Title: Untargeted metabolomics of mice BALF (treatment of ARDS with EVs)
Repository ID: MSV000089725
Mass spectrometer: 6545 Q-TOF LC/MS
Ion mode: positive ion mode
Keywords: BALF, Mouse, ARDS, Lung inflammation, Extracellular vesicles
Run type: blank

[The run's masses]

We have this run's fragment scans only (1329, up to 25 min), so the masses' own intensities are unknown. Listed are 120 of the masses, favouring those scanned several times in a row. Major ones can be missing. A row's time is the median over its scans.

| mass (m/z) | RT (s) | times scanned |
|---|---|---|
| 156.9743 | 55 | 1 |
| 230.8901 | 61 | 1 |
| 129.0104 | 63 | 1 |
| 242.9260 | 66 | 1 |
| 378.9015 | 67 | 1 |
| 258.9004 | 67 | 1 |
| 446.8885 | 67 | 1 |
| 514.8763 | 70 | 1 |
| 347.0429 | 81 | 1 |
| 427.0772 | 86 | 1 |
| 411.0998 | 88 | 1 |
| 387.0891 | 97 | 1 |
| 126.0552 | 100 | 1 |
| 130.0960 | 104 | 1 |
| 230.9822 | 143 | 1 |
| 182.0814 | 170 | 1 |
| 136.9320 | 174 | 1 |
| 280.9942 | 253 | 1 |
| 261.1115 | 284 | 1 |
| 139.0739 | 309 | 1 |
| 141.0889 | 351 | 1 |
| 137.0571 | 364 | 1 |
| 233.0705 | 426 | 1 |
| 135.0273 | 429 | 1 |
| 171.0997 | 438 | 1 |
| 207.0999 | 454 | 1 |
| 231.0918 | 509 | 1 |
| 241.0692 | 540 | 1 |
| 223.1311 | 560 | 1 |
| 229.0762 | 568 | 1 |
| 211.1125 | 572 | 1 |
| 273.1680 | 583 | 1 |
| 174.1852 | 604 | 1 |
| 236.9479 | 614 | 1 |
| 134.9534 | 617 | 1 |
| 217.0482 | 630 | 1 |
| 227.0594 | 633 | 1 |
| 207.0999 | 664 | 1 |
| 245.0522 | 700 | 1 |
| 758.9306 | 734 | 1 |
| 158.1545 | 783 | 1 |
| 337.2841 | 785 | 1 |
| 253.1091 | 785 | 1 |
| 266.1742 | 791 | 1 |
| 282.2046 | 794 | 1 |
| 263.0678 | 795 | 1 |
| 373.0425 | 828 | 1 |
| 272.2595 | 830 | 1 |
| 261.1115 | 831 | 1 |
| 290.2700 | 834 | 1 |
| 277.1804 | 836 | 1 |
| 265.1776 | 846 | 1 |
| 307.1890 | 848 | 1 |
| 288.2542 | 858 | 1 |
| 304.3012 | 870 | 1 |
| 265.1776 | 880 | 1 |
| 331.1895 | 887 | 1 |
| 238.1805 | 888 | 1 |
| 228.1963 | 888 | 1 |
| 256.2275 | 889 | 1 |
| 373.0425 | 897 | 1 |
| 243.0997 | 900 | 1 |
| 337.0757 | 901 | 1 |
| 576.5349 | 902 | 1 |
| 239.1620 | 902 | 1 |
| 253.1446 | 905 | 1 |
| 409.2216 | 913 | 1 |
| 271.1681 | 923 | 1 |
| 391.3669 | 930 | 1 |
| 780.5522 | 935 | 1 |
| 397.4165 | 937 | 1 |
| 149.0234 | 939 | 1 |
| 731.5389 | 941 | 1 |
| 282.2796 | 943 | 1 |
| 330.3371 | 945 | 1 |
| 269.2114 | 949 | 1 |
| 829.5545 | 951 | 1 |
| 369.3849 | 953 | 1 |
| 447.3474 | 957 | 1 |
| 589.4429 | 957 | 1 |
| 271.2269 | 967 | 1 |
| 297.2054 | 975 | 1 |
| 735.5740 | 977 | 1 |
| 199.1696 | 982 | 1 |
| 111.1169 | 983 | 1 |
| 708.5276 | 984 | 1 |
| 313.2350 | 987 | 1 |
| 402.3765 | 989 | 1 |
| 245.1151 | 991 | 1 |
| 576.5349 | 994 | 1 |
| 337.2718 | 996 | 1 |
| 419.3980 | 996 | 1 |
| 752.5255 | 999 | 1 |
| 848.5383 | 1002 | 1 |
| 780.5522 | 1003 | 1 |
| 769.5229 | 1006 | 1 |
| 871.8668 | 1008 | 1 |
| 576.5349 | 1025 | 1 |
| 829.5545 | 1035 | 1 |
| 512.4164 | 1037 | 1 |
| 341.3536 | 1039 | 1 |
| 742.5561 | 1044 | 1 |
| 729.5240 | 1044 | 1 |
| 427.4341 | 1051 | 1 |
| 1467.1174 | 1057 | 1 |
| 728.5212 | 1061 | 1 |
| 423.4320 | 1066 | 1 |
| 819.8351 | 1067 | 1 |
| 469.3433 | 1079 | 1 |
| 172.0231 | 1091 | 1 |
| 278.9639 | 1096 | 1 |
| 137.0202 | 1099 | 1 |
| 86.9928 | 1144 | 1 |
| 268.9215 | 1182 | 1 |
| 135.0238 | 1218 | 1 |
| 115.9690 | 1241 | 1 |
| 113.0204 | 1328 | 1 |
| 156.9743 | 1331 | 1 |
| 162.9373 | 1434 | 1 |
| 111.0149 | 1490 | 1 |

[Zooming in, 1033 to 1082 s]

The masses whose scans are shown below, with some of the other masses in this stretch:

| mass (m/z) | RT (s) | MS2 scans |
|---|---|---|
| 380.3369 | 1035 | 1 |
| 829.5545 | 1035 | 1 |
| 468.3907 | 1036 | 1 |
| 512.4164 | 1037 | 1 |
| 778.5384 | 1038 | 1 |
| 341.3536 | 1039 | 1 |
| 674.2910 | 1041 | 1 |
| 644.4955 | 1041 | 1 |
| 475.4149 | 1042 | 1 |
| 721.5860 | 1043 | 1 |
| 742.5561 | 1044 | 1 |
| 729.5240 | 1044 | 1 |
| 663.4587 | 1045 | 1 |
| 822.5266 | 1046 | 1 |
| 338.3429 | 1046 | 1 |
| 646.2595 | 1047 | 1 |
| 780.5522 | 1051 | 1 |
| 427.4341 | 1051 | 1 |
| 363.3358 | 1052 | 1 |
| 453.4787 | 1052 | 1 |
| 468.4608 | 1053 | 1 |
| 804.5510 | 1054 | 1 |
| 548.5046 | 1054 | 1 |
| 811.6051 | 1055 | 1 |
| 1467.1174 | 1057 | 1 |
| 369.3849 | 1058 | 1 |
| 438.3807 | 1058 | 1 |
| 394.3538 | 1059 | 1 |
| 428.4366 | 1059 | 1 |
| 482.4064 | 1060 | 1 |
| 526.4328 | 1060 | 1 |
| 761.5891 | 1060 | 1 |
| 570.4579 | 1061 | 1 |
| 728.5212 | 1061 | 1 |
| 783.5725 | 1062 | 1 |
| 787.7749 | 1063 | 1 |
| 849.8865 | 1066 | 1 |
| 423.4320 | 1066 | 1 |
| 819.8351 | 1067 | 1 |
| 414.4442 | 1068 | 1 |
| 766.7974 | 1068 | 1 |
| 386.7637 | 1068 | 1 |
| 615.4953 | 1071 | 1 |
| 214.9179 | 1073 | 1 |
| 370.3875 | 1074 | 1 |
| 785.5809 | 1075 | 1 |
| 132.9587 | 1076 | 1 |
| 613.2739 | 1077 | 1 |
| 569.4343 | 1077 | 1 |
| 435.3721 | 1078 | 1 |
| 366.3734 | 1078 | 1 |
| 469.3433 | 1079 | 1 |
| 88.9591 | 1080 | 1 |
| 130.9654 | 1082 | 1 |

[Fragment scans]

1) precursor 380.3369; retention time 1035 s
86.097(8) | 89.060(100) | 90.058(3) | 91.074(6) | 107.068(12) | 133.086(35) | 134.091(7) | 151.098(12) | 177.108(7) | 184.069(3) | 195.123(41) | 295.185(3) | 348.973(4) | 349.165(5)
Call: Tentatively 3,6,9,12-Tetraoxatetracosan-1-ol, CCCCCCCCCCCCOCCOCCOCCOCCO or a related isomer (C20H42O5, [M+NH4]+). Likely class: Organooxygen compounds.
Peaks: 195.123 C8H19O5+ loss of C12H27N

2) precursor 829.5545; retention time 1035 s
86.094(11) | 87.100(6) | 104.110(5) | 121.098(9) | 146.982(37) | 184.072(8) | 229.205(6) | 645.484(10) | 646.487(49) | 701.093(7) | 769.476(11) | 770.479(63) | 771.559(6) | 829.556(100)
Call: Likely the lipid PC 38:6 (C46H80NO8P, [M+Na]+). The selected precursor is its M+1 isotope peak.

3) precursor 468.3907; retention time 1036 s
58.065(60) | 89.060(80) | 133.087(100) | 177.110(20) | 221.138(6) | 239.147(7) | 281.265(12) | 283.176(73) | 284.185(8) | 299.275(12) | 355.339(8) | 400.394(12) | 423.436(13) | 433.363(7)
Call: Ion formula probably C24H54NO7+. The call may need more than this one scan.
Peaks: 283.176 C12H27O7+ loss of C12H27N

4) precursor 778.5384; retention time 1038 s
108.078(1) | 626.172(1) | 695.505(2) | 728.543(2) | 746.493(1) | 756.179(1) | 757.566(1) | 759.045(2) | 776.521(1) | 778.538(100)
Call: Ion formula probably C42H78NNaO8P+.

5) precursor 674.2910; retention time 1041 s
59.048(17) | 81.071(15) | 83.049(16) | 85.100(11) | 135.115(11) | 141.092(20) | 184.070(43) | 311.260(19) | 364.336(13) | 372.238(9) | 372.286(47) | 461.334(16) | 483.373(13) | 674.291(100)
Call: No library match. No confident formula.

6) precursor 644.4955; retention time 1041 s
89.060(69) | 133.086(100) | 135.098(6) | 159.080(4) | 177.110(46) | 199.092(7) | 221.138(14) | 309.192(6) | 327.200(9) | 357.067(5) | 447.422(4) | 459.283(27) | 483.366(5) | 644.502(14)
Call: C32H70NO11+; most likely C32H66O11 as [M+NH4]+. No structure assigned. Likely class: Organooxygen compounds.
Peaks: 644.502 precursor; 459.283 C20H43O11+ loss of C12H27N; 447.422 C30H55O2+; 327.200 C14H31O8+; 309.192 C14H29O7+; 221.138 C10H21O5+; 159.080 C11H11O+; 133.086 C6H13O3+; 89.060 C4H9O2+
Possible structures for C32H66O11 [M+NH4]+ (probability): CCCCCCCCCCCCOCCOCCOCCOCCOCCOCCOCCOCCOCCOCCO, p=37%; CC(C)CC(C)CC(CC(C)C)OCCOCCOCCOCCOCCOCCOCCOCCOCCOCCO, p=6%; CCCCCCCCCCC(C)OCCOCCOCCOCCOCCOCCOCCOCCOCCOCCO (in silico), p=4%; other, p=53%

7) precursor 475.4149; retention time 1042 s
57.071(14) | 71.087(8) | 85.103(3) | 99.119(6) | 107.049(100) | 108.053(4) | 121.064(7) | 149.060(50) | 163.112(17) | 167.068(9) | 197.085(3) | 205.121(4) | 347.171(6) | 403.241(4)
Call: Tentatively octadecyl 3-(3-tert-butyl-4-hydroxyphenyl)propanoate, CCCCCCCCCCCCCCCCCCOC(=O)CCc1ccc(O)c(C(C)(C)C)c1 or a related isomer (C31H54O3, [M+H]+). Likely class: Fatty Acyls.
Peaks: 163.112 C11H15O+; 149.060 C9H9O2+; 121.064 C8H9O+; 107.049 C7H7O+; 71.087 C5H11+; 57.071 C4H9+
Possible structures for C31H54O3 [M+H]+ (probability): octadecyl 3-(3-tert-butyl-4-hydroxyphenyl)propanoate, CCCCCCCCCCCCCCCCCCOC(=O)CCc1ccc(O)c(C(C)(C)C)c1, p=33%; octadecyl 3-(3-butyl-4-hydroxyphenyl)propanoate, CCCCCCCCCCCCCCCCCCOC(=O)CCc1ccc(O)c(CCCC)c1, p=5%; octadecyl 3-(2-tert-butyl-4-hydroxyphenyl)propanoate, CCCCCCCCCCCCCCCCCCOC(=O)CCc1ccc(O)cc1C(C)(C)C, p=3%; other, p=59%

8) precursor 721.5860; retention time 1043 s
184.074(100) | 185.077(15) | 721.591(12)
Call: C39H82N2O7P+; most likely C39H81N2O7P as [M+H]+. No structure assigned.
Peaks: 721.591 precursor; 184.074 C5H15NO4P+

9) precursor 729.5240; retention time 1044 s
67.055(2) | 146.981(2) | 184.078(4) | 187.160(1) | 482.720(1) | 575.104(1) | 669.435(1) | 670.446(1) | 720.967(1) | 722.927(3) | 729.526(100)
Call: Ion formula probably C38H76NNaO8P+. The selected precursor is its M+1 isotope peak.

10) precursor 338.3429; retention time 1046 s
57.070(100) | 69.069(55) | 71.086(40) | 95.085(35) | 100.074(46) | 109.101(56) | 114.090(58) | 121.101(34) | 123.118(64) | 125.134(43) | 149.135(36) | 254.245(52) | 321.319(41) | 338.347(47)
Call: A weak lead: FA 22:1 amide, C22H43NO, [M+H]+.

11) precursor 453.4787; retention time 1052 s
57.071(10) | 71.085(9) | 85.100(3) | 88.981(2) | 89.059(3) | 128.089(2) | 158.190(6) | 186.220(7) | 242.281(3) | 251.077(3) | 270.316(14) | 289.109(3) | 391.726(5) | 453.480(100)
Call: Ion formula probably C29H61N2O+.
Peaks: 453.480 precursor; 270.316 C18H40N+ loss of C11H21NO; 158.190 C10H24N+; 85.100 C6H13+; 71.085 C5H11+; 57.071 C4H9+
Possible structures for C29H60N2O [M+H]+ (probability): 1-dodecyl-3-hexadecylurea, CCCCCCCCCCCCCCCCNC(=O)NCCCCCCCCCCCC, p=8%; 1-decyl-3-octadecylurea, CCCCCCCCCCCCCCCCCCNC(=O)NCCCCCCCCCC, p=7%; octacosylurea, CCCCCCCCCCCCCCCCCCCCCCCCCCCCNC(N)=O, p=4%; 3-decyl-1,1-di(nonyl)urea, CCCCCCCCCCNC(=O)N(CCCCCCCCC)CCCCCCCCC, p=4%; other, p=77%

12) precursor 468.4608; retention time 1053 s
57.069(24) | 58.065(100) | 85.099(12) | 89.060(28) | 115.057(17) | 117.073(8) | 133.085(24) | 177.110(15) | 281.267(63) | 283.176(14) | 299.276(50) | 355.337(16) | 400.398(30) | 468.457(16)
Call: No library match. No confident formula. Neutral losses: C5H8 to 400.398.

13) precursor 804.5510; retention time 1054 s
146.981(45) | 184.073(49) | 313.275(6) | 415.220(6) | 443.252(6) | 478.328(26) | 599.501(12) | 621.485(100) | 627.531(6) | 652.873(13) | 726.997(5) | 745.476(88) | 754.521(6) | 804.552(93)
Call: C44H80NNaO8P+; most likely C44H80NO8P as [M+Na]+. No structure assigned. Likely class: Glycerophospholipids.
Peaks: 804.552 precursor; 745.476 C41H71NaO8P+ loss of C3H9N; 313.275 C19H37O3+; 146.981 C2H5NaO4P+

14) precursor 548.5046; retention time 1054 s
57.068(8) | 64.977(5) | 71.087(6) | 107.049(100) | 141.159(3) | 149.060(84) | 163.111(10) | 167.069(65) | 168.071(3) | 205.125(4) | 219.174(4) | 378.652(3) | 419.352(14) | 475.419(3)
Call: Tentatively Irganox 1076, CCCCCCCCCCCCCCCCCCOC(=O)CCc1cc(C(C)(C)C)c(O)c(C(C)(C)C)c1 or a related isomer (C35H62O3, [M+NH4]+). Likely class: Fatty Acyls.
Peaks: 419.352 C27H47O3+ loss of C8H19N; 219.174 C15H23O+; 167.069 C9H11O3+; 163.111 C11H15O+; 149.060 C9H9O2+; 107.049 C7H7O+; 71.087 C5H11+

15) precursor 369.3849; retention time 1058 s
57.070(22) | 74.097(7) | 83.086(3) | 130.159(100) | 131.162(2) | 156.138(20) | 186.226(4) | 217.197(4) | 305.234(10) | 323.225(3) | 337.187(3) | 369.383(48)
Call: C23H49N2O+; most likely C23H48N2O as [M+H]+. No structure assigned. Likely class: Organic carbonic acids and derivatives.
Peaks: 369.383 precursor; 156.138 C9H18NO+; 130.159 C8H20N+; 74.097 C4H12N+; 57.070 C4H9+
Possible structures for C23H48N2O [M+H]+ (probability): CCCCCCCCCCCCCCNC(=O)N(CCCC)CCCC (in silico), p=14%; other, p=86%

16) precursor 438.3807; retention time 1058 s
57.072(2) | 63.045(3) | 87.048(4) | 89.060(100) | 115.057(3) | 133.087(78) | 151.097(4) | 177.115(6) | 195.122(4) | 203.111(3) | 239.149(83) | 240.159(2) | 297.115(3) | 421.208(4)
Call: C23H52NO6+; most likely C23H48O6 as [M+NH4]+. No structure assigned. Likely class: Organooxygen compounds.
Peaks: 239.149 C10H23O6+ loss of C13H29N; 151.097 C6H15O4+
Possible structures for C23H48O6 [M+NH4]+ (probability): 2-[2-[2-[2-(2-tridecoxyethoxy)ethoxy]ethoxy]ethoxy]ethanol, CCCCCCCCCCCCCOCCOCCOCCOCCOCCO, p=20%; CCCCCCCCCCCC(C)OCCOCCOCCOCCOCCO (in silico), p=11%; other, p=69%

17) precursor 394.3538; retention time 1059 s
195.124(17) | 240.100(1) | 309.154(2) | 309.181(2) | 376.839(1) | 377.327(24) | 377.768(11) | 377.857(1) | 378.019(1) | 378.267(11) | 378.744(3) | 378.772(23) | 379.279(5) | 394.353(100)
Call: Composition C21H48NO5+; not identified further. A better scan would help confirm this.

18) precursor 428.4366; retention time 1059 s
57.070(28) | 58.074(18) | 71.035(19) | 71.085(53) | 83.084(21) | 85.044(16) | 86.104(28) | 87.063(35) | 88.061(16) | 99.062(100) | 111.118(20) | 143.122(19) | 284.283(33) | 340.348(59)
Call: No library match. No confident formula.

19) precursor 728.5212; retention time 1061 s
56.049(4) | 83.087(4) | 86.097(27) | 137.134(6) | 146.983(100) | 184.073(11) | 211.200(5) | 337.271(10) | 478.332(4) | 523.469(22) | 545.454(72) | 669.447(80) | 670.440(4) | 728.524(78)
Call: C38H76NNaO8P+; most likely C38H76NO8P as [M+Na]+. No structure assigned. Likely class: Glycerophospholipids.
Peaks: 728.524 precursor; 669.447 C35H67NaO8P+ loss of C3H9N; 478.332 C24H49NO6P+; 337.271 C19H38NaO3+; 146.983 C2H5NaO4P+; 86.097 C5H12N+

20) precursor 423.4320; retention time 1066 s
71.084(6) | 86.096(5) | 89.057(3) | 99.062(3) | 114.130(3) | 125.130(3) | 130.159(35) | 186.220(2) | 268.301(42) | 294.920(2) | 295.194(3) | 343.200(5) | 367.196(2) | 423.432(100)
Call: Ion formula probably C27H55N2O+.
Peaks: 423.432 precursor; 268.301 C18H38N+ loss of C9H17NO; 130.159 C8H20N+; 86.096 C5H12N+

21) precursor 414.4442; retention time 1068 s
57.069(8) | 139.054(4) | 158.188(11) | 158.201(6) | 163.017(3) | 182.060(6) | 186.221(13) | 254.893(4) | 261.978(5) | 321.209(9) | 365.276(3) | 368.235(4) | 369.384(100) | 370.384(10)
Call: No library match. No confident formula. Neutral losses: C2H7N to 369.384.

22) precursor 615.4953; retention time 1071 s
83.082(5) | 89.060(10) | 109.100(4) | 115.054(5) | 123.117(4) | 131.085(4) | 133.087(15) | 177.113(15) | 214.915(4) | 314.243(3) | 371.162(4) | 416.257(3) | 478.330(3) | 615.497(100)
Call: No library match. Formula candidates: C34H67N2O7+, score 0.11.

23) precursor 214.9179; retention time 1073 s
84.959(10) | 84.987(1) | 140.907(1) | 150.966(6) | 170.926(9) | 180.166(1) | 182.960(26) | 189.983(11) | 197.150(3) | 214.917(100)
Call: Likely inorganic or metal-containing ion. A better scan would help confirm this.

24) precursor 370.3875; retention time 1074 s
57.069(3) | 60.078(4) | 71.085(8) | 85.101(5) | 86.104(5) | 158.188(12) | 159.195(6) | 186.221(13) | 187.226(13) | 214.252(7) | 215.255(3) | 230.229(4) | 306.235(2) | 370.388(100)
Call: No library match. No confident formula.

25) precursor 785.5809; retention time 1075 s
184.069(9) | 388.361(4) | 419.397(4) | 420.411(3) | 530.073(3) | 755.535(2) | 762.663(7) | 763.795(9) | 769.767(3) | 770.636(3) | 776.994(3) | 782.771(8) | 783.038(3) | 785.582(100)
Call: Ion formula probably C43H82N2O8P+.

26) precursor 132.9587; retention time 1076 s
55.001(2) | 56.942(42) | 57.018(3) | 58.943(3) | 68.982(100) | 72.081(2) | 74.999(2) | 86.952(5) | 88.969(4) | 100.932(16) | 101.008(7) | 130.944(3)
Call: Likely inorganic or metal-containing ion.

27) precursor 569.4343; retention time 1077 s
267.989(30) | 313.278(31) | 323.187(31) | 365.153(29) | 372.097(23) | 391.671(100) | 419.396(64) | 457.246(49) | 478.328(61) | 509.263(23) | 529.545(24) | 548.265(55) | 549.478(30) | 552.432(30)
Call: Ion formula probably C35H62KO3+. This ion alone may not settle the call. Much of the strong signal is not assigned to this ion.

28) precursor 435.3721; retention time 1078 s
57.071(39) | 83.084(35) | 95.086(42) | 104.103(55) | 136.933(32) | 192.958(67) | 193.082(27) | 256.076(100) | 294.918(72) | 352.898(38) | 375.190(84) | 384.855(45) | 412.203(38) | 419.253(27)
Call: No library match. No confident formula.

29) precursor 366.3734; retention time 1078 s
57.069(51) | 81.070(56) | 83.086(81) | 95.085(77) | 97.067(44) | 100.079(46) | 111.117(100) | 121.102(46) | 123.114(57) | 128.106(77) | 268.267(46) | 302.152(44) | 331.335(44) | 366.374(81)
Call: Likely the lipid FA 24:1 amide (C24H47NO, [M+H]+).

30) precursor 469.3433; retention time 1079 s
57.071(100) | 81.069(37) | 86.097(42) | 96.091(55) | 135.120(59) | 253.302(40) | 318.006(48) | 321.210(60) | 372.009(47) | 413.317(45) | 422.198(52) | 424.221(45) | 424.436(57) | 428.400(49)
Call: Ion formula probably C29H45N2O3+.

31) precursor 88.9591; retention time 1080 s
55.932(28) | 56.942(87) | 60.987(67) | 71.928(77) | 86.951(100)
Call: Likely inorganic or metal-containing ion.

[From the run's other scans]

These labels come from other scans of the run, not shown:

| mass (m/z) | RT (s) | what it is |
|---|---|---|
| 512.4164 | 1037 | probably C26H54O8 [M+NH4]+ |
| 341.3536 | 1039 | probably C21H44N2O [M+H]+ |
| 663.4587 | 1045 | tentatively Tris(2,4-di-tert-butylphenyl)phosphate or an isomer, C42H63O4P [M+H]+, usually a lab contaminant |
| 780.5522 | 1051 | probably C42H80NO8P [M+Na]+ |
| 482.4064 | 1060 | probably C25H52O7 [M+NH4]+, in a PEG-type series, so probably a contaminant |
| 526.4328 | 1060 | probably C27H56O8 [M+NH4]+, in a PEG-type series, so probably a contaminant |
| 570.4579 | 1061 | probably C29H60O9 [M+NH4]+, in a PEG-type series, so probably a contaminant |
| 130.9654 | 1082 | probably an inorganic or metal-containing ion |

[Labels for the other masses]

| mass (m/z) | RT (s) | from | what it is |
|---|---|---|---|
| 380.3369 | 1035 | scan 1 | tentatively 3,6,9,12-Tetraoxatetracosan-1-ol or an isomer, C20H42O5 [M+NH4]+, usually a lab contaminant |
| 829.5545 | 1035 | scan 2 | perhaps an isotope peak of C46H80NNaO8P+ |
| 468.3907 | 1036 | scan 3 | tentatively C24H54NO7+ |
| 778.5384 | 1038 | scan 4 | tentatively C42H78NNaO8P+ |
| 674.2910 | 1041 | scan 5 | not assigned |
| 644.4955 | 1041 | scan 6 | probably C32H66O11 [M+NH4]+ |
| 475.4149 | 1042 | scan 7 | tentatively octadecyl 3-(3-tert-butyl-4-hydroxyphenyl)propanoate or an isomer, C31H54O3 [M+H]+, usually a lab contaminant |
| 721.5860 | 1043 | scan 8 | probably C39H81N2O7P [M+H]+ |
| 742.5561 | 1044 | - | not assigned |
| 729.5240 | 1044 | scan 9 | perhaps an isotope peak of C38H76NNaO8P+ |
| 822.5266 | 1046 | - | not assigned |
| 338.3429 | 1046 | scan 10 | tentatively FA 22:1 amide, C22H43NO [M+H]+, usually a lab contaminant |
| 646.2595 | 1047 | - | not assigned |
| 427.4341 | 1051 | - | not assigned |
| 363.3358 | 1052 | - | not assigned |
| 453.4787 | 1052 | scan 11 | tentatively C29H61N2O+ |
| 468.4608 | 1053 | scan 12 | not assigned |
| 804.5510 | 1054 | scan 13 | probably C44H80NO8P [M+Na]+ |
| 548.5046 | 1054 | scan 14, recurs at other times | tentatively Irganox 1076 or an isomer, C35H62O3 [M+NH4]+, usually a lab contaminant (perhaps background, or a peak's tail) |
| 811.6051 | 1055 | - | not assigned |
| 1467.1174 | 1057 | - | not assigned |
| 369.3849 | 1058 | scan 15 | probably C23H48N2O [M+H]+ |
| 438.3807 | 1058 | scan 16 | probably C23H48O6 [M+NH4]+, in a PEG-type series, so probably a contaminant |
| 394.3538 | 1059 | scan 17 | probably C21H48NO5+, in a PEG-type series, so probably a contaminant |
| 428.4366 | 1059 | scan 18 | not assigned |
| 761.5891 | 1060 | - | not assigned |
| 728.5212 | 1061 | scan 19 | probably C38H76NO8P [M+Na]+ |
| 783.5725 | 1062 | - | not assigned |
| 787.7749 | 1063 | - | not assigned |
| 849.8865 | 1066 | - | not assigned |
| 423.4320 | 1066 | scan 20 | tentatively C27H55N2O+ |
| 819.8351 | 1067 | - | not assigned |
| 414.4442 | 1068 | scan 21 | not assigned |
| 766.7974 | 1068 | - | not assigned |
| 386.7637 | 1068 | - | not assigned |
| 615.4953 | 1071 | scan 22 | not assigned |
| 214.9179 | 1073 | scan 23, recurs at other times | probably an inorganic or metal-containing ion (perhaps background, or a peak's tail) |
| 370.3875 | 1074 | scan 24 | not assigned |
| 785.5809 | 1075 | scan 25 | tentatively C43H82N2O8P+ |
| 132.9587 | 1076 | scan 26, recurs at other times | probably an inorganic or metal-containing ion (perhaps background, or a peak's tail) |
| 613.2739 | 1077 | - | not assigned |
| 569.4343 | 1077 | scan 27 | tentatively C35H62KO3+ (the spectrum may be mixed) |
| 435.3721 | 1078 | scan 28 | not assigned |
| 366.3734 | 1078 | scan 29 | likely FA 24:1 amide, C24H47NO [M+H]+ |
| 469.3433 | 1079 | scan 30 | tentatively C29H45N2O3+ |
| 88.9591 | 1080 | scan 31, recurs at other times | probably an inorganic or metal-containing ion (perhaps background, or a peak's tail) |